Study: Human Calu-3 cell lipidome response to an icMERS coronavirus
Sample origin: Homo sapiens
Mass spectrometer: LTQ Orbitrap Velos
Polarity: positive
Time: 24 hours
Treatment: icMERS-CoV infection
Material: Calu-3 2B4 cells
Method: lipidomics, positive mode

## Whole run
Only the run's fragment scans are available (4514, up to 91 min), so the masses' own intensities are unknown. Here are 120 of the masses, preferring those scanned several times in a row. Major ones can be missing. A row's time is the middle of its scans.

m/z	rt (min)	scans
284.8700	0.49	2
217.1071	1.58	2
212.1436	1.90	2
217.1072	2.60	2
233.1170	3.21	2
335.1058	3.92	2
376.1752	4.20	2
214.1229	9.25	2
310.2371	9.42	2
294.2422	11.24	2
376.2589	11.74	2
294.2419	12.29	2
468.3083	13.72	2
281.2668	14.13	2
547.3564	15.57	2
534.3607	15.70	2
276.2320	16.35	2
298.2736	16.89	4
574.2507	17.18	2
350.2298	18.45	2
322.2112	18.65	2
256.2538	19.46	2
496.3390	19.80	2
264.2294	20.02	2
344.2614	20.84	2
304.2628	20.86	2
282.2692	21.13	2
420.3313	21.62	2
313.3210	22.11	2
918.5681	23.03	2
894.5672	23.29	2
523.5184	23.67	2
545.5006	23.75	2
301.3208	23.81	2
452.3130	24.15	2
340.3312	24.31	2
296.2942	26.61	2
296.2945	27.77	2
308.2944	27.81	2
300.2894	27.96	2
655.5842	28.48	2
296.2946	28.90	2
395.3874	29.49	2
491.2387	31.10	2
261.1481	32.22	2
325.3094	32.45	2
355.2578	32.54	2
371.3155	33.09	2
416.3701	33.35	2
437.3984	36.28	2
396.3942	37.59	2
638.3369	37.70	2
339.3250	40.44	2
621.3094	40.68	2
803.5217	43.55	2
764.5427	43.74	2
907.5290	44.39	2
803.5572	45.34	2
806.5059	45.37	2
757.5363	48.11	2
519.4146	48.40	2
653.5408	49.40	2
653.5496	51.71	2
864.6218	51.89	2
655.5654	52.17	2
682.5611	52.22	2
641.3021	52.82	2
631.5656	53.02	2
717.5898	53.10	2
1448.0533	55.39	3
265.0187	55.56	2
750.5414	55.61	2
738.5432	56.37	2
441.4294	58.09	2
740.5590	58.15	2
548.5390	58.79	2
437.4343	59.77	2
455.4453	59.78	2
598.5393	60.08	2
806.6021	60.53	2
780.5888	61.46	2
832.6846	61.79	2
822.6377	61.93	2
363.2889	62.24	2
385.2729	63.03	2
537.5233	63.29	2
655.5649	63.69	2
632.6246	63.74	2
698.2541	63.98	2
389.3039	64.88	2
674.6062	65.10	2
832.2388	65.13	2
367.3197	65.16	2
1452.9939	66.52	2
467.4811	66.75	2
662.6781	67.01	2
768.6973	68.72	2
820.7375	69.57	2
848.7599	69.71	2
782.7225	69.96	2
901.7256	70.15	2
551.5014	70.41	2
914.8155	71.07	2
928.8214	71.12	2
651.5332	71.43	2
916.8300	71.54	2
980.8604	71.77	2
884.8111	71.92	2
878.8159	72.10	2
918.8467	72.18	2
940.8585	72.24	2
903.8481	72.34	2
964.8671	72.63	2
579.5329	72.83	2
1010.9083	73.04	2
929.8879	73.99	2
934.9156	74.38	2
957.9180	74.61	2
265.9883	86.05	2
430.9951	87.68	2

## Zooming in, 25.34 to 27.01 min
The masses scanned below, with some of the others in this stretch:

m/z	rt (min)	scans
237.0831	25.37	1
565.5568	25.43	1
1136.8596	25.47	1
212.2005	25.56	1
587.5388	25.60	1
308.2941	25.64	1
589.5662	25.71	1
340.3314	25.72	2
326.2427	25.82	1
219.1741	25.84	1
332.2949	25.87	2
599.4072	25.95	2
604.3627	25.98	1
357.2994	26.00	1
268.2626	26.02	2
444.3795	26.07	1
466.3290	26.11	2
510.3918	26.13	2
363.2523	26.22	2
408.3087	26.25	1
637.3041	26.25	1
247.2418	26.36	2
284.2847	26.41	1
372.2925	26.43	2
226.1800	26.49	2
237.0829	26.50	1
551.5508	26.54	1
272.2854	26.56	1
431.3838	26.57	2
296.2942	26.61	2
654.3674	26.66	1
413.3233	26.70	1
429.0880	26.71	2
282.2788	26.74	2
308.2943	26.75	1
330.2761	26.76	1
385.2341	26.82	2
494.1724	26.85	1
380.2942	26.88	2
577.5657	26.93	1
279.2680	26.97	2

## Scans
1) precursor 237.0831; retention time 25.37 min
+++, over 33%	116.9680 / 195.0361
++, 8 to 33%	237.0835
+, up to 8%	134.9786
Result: Reads as inorganic or metal-containing ion. Estimated probability 0.93.

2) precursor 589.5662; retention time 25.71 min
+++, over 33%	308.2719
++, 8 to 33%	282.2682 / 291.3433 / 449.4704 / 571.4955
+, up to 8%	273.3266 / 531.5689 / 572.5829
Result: [M+H]+ of C38H72N2O2; a weak lead is Ethylene dioleamide, CCCCCCCCC=CCCCCCCCC(=O)NCCNC(=O)CCCCCCCC=CCCCCCCCC or something close to it. This scan alone may not settle the call. Estimated probability 0.66.
Assigned peaks:
449.4704 C31H61O+ (C7H12N2O lost)
Candidates for C38H72N2O2 [M+H]+, with the chance of each:
Ethylene dioleamide, CCCCCCCCC=CCCCCCCCC(=O)NCCNC(=O)CCCCCCCC=CCCCCCCCC (0.19)
not listed (0.81)

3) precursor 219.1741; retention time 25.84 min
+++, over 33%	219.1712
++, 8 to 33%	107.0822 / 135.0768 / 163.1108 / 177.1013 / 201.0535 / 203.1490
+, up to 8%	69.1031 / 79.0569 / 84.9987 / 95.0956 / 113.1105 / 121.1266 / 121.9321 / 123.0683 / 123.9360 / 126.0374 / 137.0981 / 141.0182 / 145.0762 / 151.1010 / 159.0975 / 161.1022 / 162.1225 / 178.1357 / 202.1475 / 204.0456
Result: Precursor loses NH3 to 202.1475, C4H8 to 163.1108.

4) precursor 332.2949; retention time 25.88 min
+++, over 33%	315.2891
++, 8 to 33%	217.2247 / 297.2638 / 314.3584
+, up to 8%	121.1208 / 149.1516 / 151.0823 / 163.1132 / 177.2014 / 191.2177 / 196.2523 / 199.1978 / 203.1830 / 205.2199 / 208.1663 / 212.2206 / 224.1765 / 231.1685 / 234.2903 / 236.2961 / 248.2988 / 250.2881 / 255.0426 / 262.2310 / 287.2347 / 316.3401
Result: Tentative composition C22H38NO+. This scan alone may not settle the call.

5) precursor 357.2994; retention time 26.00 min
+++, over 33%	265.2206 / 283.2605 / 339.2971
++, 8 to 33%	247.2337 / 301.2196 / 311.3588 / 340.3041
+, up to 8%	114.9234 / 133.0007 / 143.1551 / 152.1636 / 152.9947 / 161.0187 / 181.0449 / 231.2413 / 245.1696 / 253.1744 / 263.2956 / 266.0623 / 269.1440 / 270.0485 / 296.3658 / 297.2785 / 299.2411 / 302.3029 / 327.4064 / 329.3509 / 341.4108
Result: The ion is C21H41O4+. This scan alone may not settle the call. Some main peaks are unassigned, so the spectrum may be mixed.

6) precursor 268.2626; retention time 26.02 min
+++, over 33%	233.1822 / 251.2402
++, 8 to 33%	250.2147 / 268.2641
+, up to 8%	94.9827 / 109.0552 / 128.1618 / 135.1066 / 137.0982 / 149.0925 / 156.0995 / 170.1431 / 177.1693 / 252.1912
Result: The ion is C17H34NO+. This scan alone may not settle the call. Some main peaks are unassigned, so the spectrum may be mixed.

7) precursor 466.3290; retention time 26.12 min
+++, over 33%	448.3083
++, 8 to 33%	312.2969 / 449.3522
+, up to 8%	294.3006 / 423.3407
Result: The ion is C23H49NO6P+. This scan alone may not settle the call. Some main peaks are unassigned, so the spectrum may be mixed.

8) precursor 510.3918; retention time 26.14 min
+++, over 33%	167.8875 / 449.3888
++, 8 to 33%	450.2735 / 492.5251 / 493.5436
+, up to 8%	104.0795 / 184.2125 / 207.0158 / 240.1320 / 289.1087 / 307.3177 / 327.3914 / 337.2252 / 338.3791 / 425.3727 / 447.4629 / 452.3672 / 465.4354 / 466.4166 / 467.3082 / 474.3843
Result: The ion is C26H57NO6P+. This scan alone may not settle the call.

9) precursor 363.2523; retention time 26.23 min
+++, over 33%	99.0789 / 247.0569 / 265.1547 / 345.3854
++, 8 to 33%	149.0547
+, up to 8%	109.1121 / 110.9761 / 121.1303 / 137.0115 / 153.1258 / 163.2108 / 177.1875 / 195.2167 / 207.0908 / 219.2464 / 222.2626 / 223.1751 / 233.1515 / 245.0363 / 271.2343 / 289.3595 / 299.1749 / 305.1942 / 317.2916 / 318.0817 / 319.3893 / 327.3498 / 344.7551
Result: Tentative composition C22H35O4+.

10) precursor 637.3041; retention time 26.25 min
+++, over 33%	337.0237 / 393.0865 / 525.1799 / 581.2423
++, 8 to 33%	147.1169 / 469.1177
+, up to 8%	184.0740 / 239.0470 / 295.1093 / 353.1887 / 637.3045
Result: Tentative composition C33H51O8P2+. Estimated probability 0.58.
Assigned peaks:
637.3045 C33H51O8P2+ precursor
581.2423 C29H43O8P2+ (C4H8 lost)
525.1799 C25H35O8P2+ (C8H16 lost)
469.1177 C21H27O8P2+ (C12H24 lost)
393.0865 C15H23O8P2+
337.0237 C11H15O8P2+
239.0470 C11H12O4P+
147.1169 C11H15+
Candidates for C33H50O8P2 [M+H]+, with the chance of each:
CC(C)(C)c1ccc(OP2(=O)OCC3(CO2)COP(=O)(Oc2ccc(C(C)(C)C)cc2C(C)(C)C)OC3)c(C(C)(C)C)c1 (0.28)
not listed (0.72)

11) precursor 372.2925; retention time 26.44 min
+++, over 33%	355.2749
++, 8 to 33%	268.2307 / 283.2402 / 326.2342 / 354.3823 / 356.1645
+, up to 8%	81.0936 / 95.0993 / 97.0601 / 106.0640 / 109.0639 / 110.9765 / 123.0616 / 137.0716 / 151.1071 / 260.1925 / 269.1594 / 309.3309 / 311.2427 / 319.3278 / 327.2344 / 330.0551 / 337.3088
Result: The ion is C21H42NO2S+. This scan alone may not settle the call.

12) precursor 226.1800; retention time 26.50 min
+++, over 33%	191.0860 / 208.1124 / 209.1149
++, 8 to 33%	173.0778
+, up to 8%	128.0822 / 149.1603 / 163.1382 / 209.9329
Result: The ion is C13H24NO2+. This scan alone may not settle the call. Some main peaks are unassigned, so the spectrum may be mixed.

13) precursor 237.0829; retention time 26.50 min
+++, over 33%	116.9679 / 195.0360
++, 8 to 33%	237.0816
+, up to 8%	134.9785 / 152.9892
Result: Reads as inorganic or metal-containing ion. Estimated probability 0.93.

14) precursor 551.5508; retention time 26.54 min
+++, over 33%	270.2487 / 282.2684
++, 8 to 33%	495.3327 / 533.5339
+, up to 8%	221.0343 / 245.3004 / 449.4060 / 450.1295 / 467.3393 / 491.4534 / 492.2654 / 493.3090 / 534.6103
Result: Tentative composition C35H71N2O2+. This scan alone may not settle the call.

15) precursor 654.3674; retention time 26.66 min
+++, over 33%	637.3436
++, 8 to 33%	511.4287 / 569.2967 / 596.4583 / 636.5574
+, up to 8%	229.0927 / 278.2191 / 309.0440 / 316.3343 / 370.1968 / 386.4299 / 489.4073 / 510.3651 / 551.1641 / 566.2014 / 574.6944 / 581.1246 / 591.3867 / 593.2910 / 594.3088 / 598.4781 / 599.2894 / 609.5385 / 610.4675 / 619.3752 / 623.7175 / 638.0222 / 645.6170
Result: Precursor loses NH3 to 637.3436.

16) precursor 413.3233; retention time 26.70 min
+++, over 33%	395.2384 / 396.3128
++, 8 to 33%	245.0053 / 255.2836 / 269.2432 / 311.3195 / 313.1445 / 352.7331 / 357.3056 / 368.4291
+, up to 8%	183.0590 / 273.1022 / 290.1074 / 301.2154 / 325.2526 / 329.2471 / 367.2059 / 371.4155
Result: Tentative composition C22H46NaO5+. Another ion of the same compound would help confirm this.

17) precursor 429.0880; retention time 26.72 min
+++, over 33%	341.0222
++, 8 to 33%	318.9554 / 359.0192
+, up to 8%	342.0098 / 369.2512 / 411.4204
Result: Reads as siloxane background ion. This scan alone may not settle the call. Estimated probability 0.93.

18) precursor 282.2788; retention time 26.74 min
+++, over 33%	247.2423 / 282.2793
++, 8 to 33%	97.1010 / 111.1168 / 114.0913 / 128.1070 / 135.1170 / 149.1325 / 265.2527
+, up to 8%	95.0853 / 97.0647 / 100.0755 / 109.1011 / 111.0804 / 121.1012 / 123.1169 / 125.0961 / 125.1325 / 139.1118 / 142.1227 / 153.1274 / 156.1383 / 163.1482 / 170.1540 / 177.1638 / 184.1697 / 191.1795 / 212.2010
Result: A weak lead: FA 18:1 amide, C18H35NO, [M+H]+. Estimated probability 0.61.
Assigned peaks:
282.2793 C18H36NO+ precursor
265.2527 C18H33O+ (NH3 lost)
247.2423 C18H31+ (H2O + NH3 lost)
212.2010 C13H26NO+ (C5H10 lost)
184.1697 C11H22NO+ (C7H14 lost)
170.1540 C10H20NO+ (C8H16 lost)
156.1383 C9H18NO+ (C9H18 lost)
153.1274 C10H17O+ (C8H19N lost)
149.1325 C11H17+
142.1227 C8H16NO+ (C10H20 lost)
139.1118 C9H15O+ (C9H21N lost)
135.1170 C10H15+
128.1070 C7H14NO+ (C11H22 lost)
125.1325 C9H17+ (C9H19NO lost)
125.0961 C8H13O+ (C10H23N lost)
123.1169 C9H15+ (C9H21NO lost)
121.1012 C9H13+
114.0913 C6H12NO+ (C12H24 lost)
111.1168 C8H15+ (C10H21NO lost)
111.0804 C7H11O+ (C11H25N lost)
109.1011 C8H13+ (C10H23NO lost)
100.0755 C5H10NO+ (C13H26 lost)
97.1010 C7H13+ (C11H23NO lost)
97.0647 C6H9O+ (C12H27N lost)
95.0853 C7H11+ (C11H25NO lost)

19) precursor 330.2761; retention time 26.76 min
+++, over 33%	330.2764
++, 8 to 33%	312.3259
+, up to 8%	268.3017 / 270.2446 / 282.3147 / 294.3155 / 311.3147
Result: The ion is C20H37NNaO+. Another ion of the same compound would help confirm this.

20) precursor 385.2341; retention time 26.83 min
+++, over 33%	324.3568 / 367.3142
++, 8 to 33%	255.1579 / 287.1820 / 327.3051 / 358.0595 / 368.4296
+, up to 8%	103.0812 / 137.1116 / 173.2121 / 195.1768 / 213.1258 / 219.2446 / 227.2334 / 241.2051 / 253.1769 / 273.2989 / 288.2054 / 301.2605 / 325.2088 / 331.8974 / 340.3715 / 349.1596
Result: The ion is C22H34NaO4+. This scan alone may not settle the call.

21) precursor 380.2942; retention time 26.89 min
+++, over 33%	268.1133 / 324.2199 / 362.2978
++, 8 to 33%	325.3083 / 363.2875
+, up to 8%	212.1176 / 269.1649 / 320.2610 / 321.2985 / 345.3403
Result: The ion is C26H38NO+. This scan alone may not settle the call.

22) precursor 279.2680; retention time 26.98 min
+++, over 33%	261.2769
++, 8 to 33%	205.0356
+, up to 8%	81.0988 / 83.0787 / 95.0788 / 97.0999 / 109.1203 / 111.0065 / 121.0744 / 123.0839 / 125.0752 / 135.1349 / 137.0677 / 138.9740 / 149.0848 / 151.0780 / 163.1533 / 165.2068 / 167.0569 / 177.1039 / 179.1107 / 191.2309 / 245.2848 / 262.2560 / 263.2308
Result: The ion is C19H35O+. This scan alone may not settle the call. Some main peaks are unassigned, so the spectrum may be mixed.

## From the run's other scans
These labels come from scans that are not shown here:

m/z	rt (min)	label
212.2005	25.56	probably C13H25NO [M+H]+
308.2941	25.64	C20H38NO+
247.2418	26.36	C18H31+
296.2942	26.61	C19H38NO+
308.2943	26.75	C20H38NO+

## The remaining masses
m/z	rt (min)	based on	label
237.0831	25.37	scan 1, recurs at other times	probably an inorganic or metal-containing ion (perhaps background, or a peak's tail)
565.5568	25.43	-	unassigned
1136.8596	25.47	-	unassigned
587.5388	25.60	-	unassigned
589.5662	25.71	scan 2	tentatively Ethylene dioleamide or an isomer, C38H72N2O2 [M+H]+, usually a lab contaminant
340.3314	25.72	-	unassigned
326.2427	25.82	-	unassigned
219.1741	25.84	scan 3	unassigned
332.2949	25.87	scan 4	tentatively C22H38NO+
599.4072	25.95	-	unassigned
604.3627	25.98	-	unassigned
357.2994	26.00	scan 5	probably C21H41O4+ (the spectrum may be mixed)
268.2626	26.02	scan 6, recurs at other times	probably C17H34NO+ (the spectrum may be mixed) (perhaps background, or a peak's tail)
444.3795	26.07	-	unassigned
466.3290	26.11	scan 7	probably C23H49NO6P+ (the spectrum may be mixed)
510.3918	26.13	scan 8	probably C26H57NO6P+
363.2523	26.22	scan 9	tentatively C22H35O4+
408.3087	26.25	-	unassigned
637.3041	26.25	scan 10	tentatively C33H51O8P2+
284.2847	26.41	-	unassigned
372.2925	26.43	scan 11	probably C21H42NO2S+
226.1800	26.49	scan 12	probably C13H24NO2+ (the spectrum may be mixed)
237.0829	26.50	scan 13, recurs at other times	probably an inorganic or metal-containing ion (perhaps background, or a peak's tail)
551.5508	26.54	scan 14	tentatively C35H71N2O2+
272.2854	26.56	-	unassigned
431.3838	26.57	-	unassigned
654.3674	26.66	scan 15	unassigned
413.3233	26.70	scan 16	tentatively C22H46NaO5+
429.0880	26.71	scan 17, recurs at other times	probably a siloxane background ion (perhaps background, or a peak's tail)
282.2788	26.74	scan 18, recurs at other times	tentatively FA 18:1 amide, C18H35NO [M+H]+, usually a lab contaminant (perhaps background, or a peak's tail)
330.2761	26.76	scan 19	probably C20H37NNaO+
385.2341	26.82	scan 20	probably C22H34NaO4+
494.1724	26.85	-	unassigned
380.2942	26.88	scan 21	probably C26H38NO+
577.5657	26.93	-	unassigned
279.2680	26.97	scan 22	probably C19H35O+ (the spectrum may be mixed)